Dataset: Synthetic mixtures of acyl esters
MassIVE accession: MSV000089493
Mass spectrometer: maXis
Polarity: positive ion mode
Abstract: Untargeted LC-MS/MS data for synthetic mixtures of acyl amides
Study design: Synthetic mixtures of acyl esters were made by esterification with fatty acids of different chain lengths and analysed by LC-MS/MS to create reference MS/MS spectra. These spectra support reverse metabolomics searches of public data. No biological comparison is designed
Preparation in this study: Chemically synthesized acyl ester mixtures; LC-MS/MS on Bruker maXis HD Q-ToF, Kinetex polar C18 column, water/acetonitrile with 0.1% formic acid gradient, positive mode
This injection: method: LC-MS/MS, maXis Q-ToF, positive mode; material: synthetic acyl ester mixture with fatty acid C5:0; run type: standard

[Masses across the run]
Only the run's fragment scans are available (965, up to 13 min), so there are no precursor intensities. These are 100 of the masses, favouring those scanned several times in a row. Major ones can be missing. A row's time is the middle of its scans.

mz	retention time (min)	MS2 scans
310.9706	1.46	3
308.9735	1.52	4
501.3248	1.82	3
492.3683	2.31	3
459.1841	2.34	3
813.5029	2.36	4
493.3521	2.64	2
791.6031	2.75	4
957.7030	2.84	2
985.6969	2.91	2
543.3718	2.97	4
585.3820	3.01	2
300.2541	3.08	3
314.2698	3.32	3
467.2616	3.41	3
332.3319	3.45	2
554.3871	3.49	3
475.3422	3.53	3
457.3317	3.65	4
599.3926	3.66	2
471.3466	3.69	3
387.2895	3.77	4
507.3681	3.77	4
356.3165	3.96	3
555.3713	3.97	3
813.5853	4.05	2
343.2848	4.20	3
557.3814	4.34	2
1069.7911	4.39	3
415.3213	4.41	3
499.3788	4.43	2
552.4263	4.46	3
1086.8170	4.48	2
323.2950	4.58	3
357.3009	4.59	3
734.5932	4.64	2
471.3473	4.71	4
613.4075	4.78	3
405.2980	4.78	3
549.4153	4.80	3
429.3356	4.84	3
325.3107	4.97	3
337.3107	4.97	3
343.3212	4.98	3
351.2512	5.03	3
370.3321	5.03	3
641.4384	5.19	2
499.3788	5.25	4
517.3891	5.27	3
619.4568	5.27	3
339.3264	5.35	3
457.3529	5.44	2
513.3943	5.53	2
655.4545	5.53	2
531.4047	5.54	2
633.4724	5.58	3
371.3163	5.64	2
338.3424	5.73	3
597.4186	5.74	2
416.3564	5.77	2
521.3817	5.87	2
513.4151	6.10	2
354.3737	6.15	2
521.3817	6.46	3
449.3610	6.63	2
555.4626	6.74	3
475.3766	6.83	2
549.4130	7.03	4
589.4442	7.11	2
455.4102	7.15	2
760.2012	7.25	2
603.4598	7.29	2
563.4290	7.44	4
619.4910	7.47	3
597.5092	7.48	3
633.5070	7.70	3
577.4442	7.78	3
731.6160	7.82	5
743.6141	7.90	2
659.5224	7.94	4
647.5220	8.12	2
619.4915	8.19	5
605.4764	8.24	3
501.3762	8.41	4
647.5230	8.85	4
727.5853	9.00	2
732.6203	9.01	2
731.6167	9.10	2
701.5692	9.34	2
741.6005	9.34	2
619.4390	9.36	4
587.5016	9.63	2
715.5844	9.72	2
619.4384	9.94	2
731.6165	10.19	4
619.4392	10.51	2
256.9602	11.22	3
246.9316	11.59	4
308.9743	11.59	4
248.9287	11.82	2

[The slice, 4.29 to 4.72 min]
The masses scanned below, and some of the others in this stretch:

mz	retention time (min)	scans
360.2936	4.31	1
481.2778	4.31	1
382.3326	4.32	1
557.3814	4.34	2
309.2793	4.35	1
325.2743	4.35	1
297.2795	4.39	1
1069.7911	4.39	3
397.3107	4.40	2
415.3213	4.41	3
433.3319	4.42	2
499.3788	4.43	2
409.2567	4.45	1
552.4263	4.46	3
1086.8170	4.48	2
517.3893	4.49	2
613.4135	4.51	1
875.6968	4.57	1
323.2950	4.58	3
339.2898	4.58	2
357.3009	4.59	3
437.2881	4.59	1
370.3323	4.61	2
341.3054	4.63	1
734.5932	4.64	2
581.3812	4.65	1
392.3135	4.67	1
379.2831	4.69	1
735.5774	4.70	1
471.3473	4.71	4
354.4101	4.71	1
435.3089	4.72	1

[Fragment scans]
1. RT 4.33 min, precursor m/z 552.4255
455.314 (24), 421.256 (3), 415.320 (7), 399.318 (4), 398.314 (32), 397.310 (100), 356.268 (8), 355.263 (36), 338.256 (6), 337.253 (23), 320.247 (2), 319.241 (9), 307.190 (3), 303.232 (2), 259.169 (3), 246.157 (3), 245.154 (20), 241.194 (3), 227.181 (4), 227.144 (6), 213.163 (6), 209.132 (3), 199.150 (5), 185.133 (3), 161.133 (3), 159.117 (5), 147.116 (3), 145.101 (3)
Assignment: Composition C32H58NO6+; not identified further. Another ion of the same compound would help confirm this. Much of the strong signal is not assigned to this ion.

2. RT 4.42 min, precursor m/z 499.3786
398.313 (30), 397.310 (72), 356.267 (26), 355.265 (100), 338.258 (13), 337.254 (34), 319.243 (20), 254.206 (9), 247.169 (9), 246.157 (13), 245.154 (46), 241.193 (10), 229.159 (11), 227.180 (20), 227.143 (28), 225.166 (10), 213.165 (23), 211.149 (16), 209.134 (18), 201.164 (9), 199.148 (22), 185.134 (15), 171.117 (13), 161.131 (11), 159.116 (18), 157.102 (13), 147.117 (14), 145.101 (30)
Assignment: Small ions: 171.117 C13H15+, 147.117 C11H15+, 145.101 C11H13+. Formula: undetermined. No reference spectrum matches.

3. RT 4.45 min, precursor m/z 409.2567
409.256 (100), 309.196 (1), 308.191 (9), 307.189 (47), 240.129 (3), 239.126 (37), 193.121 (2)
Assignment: Ion formula probably C21H38NaO6+. This scan alone may not settle the call. (p = 0.75).
Assigned peaks: 239.126 C13H19O4+ | 409.256 C21H38NaO6+ precursor

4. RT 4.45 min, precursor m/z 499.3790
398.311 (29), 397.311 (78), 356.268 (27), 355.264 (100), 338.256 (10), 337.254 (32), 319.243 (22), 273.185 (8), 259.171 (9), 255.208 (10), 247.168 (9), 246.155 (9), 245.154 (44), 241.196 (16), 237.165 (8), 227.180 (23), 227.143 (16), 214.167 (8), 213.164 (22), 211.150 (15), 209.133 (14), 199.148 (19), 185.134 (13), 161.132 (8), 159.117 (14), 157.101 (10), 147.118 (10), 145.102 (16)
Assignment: Ion formula probably C32H51O4+. Another ion of the same compound would help confirm this.

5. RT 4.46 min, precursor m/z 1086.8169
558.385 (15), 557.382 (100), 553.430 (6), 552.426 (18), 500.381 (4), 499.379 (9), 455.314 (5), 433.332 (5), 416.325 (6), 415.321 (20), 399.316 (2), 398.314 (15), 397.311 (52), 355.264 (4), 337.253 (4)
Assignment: Composition C64H112NO12+; not identified further. Another ion of the same compound would help confirm this. Much of the strong signal is not assigned to this ion.

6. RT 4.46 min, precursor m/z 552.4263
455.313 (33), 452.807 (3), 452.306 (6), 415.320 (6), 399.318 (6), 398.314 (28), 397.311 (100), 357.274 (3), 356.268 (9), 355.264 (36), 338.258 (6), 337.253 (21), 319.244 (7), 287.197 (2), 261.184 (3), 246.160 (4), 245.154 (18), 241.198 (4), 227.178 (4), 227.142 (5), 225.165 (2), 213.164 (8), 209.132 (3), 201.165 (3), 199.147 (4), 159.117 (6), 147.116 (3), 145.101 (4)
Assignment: Ion formula probably C32H58NO6+. Another ion of the same compound would help confirm this. Much of the strong signal is not assigned to this ion.

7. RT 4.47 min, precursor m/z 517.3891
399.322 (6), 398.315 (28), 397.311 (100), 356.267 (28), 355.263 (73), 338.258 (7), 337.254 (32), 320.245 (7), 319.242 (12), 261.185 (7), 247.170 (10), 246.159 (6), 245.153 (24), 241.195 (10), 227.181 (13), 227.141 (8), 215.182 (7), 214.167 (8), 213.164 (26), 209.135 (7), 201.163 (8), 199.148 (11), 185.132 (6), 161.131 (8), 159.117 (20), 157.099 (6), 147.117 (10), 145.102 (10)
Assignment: Ion formula probably C32H53O5+. Another ion of the same compound would help confirm this.

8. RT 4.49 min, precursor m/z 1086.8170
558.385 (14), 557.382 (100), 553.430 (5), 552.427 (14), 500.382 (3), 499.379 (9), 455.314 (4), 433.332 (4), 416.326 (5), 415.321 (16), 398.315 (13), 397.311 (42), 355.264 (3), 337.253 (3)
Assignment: Ion formula probably C64H112NO12+. Another ion of the same compound would help confirm this. Much of the strong signal is not assigned to this ion.

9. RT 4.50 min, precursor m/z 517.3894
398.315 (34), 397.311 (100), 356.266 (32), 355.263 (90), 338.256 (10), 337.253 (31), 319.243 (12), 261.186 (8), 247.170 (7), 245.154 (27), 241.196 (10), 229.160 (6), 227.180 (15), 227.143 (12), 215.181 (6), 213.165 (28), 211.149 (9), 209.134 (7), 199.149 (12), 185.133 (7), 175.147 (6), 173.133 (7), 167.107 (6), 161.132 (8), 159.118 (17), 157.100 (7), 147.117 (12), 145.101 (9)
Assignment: Composition C32H53O5+; not identified further.

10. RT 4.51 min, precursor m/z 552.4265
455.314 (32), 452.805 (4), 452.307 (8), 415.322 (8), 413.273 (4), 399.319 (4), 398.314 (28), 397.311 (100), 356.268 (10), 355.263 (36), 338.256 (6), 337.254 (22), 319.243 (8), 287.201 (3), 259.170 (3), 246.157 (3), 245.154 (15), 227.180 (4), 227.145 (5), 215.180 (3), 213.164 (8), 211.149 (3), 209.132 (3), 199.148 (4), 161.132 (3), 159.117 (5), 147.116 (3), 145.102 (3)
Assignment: Ion formula probably C32H58NO6+. Another ion of the same compound would help confirm this. Much of the strong signal is not assigned to this ion.

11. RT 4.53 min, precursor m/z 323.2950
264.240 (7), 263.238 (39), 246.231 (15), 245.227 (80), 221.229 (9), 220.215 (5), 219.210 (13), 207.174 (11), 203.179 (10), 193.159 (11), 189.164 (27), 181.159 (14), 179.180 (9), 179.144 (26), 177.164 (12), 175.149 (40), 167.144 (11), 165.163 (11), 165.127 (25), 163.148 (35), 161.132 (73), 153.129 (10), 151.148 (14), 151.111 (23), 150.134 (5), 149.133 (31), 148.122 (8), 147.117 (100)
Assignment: Tentatively the lipid FA 18:2 ester of isopropanol (C21H38O2, [M+H]+). (p = 0.63).
Assigned peaks: 147.117 C11H15+ | 149.133 C11H17+ | 151.111 C10H15O+ | 151.148 C11H19+ | 161.132 C12H17+ | 163.148 C12H19+ | 165.127 C11H17O+ | 165.163 C12H21+ | 167.144 C11H19O+ | 177.164 C13H21+ | 179.180 C13H23+ | 181.159 C12H21O+ | 193.159 C13H21O+ | 207.174 C14H23O+ | 219.210 C16H27+

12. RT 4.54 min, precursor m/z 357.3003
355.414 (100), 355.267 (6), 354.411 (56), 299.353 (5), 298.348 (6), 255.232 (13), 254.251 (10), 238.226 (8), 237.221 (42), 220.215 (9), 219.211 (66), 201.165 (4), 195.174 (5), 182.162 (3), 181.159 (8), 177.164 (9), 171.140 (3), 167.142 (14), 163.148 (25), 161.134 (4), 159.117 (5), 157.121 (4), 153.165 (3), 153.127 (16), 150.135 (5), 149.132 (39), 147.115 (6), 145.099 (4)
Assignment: Composition C21H41O4+; not identified further. Much of the strong signal is not assigned to this ion.

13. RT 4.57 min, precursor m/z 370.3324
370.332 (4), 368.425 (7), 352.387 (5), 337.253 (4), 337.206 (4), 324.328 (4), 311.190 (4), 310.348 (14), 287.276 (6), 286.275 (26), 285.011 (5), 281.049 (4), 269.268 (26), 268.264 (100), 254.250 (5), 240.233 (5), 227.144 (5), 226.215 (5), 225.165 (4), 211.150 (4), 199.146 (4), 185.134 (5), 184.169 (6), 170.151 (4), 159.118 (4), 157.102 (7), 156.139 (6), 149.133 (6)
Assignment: Ion formula probably C22H44NO3+. This scan alone may not settle the call.

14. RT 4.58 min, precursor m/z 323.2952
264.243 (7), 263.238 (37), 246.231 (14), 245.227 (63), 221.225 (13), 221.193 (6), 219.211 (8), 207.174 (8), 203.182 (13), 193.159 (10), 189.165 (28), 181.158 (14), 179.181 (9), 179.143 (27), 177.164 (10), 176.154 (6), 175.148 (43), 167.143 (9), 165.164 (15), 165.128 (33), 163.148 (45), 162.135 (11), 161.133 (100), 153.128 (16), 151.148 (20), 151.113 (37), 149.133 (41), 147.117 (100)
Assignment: Tentatively the lipid FA 18:2 ester of isopropanol (C21H38O2, [M+H]+). (p = 0.63).
Assigned peaks: 147.117 C11H15+ | 149.133 C11H17+ | 151.148 C11H19+ | 163.148 C12H19+ | 165.128 C11H17O+ | 165.164 C12H21+ | 167.143 C11H19O+ | 175.148 C13H19+ | 177.164 C13H21+ | 179.143 C12H19O+ | 181.158 C12H21O+ | 193.159 C13H21O+ | 207.174 C14H23O+ | 221.225 C16H29+ | 245.227 C18H29+

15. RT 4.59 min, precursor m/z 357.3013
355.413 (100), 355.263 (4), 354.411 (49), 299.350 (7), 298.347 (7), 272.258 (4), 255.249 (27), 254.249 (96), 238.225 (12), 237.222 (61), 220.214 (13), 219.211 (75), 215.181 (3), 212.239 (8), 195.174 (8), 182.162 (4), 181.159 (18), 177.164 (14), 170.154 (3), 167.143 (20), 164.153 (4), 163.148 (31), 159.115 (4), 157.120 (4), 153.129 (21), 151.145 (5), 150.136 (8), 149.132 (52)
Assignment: Composition C21H41O4+; not identified further. Much of the strong signal is not assigned to this ion.

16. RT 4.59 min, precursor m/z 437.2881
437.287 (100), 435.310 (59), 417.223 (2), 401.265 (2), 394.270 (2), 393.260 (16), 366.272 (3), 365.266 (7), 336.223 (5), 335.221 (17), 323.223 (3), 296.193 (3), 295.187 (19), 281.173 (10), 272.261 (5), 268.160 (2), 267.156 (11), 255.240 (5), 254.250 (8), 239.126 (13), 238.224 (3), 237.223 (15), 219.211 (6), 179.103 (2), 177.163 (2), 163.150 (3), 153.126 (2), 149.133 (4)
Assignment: Ion C23H42NaO6+, likely [M+Na]+ of C23H42O6; structure open. This scan alone may not settle the call. (p = 0.88).
Assigned peaks: 149.133 C11H17+ | 219.211 C16H27+ | 239.126 C11H20NaO4+ | 267.156 C13H24NaO4+ | 281.173 C14H26NaO4+ | 295.187 C15H28NaO4+ | 335.221 C20H31O4+ | 365.266 C20H38NaO4+ (C3H4O2 lost) | 393.260 C21H38NaO5+ (C2H4O lost) | 437.287 C23H42NaO6+ precursor

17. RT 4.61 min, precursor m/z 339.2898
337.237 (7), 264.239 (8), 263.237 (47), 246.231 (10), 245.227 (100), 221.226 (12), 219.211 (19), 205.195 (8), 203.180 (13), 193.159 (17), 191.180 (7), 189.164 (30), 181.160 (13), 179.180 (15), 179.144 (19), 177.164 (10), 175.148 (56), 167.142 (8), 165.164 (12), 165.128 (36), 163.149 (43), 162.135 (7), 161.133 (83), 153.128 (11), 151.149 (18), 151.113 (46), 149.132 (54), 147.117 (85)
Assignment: Composition C21H39O3+; not identified further. Another ion of the same compound would help confirm this. (p = 0.95).
Assigned peaks: 147.117 C11H15+ | 149.132 C11H17+ | 151.149 C11H19+ | 153.128 C10H17O+ | 165.164 C12H21+ | 175.148 C13H19+ | 177.164 C13H21+ | 179.180 C13H23+ | 191.180 C14H23+ | 205.195 C15H25+ | 219.211 C16H27+ | 221.226 C16H29+ | 245.227 C18H29+ | 263.237 C18H31O+ (C3H8O2 lost)

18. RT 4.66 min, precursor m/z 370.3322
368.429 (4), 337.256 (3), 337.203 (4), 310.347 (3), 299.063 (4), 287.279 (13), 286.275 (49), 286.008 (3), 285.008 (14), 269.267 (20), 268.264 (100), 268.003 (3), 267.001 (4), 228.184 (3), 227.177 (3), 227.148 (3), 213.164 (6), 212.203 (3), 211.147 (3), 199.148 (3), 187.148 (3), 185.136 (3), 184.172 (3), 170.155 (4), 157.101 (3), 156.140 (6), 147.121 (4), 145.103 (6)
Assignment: Ion C22H44NO3+, likely [M+H]+ of C22H43NO3; structure open. This scan alone may not settle the call. (p = 0.75).
Assigned peaks: 170.155 C10H20NO+ | 268.264 C17H34NO+ | 286.275 C17H36NO2+ (C5H8O lost)

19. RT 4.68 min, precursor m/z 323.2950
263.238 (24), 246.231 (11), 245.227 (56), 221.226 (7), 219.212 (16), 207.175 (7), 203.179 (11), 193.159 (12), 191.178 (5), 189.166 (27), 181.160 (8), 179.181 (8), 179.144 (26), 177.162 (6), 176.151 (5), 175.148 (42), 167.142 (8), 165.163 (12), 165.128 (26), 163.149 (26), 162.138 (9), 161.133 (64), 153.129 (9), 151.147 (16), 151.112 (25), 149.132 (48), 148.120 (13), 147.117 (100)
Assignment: Tentatively the lipid FA 18:2 ester of isopropanol (C21H38O2, [M+H]+). (p = 0.63).
Assigned peaks: 147.117 C11H15+ | 149.132 C11H17+ | 151.112 C10H15O+ | 151.147 C11H19+ | 161.133 C12H17+ | 165.128 C11H17O+ | 165.163 C12H21+ | 167.142 C11H19O+ | 175.148 C13H19+ | 179.144 C12H19O+ | 193.159 C13H21O+ | 221.226 C16H29+ | 245.227 C18H29+

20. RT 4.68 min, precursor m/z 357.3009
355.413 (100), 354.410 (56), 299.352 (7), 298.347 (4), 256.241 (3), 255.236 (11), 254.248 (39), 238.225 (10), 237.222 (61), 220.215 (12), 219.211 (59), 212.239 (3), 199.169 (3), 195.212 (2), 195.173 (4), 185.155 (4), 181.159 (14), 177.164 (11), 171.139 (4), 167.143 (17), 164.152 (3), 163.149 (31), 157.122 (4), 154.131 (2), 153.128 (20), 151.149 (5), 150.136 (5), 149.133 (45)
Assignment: Composition C21H41O4+; not identified further. Much of the strong signal is not assigned to this ion.

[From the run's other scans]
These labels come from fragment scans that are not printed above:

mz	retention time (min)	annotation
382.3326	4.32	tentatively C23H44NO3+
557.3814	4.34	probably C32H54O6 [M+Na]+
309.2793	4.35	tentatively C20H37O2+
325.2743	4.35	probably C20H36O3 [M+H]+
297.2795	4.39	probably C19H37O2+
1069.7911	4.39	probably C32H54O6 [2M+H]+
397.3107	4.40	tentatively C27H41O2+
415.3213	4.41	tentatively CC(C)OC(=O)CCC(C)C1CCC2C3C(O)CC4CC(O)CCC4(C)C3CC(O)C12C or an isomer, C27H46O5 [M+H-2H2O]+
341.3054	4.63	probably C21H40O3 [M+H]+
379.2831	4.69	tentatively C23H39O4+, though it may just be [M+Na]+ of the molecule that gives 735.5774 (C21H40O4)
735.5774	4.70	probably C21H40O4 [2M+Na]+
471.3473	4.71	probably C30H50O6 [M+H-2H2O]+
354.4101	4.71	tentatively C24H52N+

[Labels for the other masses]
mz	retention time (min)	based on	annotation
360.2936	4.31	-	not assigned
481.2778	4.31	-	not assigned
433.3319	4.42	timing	probably [M+H-H2O]+ of the molecule that gives 415.3213 (C27H46O5)
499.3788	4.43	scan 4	tentatively C32H51O4+
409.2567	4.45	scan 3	tentatively C21H38NaO6+
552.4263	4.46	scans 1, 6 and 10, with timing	probably [M+NH4]+ of the molecule that gives 1069.7911 (C32H54O6)
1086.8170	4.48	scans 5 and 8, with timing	probably [2M+NH4]+ of the molecule that gives 1069.7911 (C32H54O6)
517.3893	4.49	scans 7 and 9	tentatively C32H53O5+
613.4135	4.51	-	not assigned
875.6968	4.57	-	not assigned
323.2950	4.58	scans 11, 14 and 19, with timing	tentatively FA 18:2 ester of isopropanol, C21H38O2 [M+H]+, though it may just be [M+H-H2O]+ of the molecule that gives 341.3054 (C21H40O3)
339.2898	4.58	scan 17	probably C21H39O3+
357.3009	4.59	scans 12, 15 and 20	probably C21H41O4+ (the spectrum may be mixed)
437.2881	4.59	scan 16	probably C23H42O6 [M+Na]+
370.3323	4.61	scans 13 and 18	probably C22H43NO3 [M+H]+
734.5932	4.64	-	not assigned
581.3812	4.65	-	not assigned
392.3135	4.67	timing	probably [M+Na]+ of the molecule that gives 370.3323 (C22H43NO3)
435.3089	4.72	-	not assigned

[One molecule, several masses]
- At 4.39 min, 3 masses probably come from one molecule, C32H54O6: 1069.7911 [2M+H]+, 552.4263 [M+NH4]+ and 1086.8170 [2M+NH4]+.
- At 4.41 min, 2 masses probably come from one molecule, tentatively CC(C)OC(=O)CCC(C)C1CCC2C3C(O)CC4CC(O)CCC4(C)C3CC(O)C12C or an isomer (C27H46O5): 415.3213 [M+H-2H2O]+ and 433.3319 [M+H-H2O]+.
- At 4.61 min, 2 masses probably come from one molecule, C22H43NO3: 370.3323 [M+H]+ and 392.3135 [M+Na]+.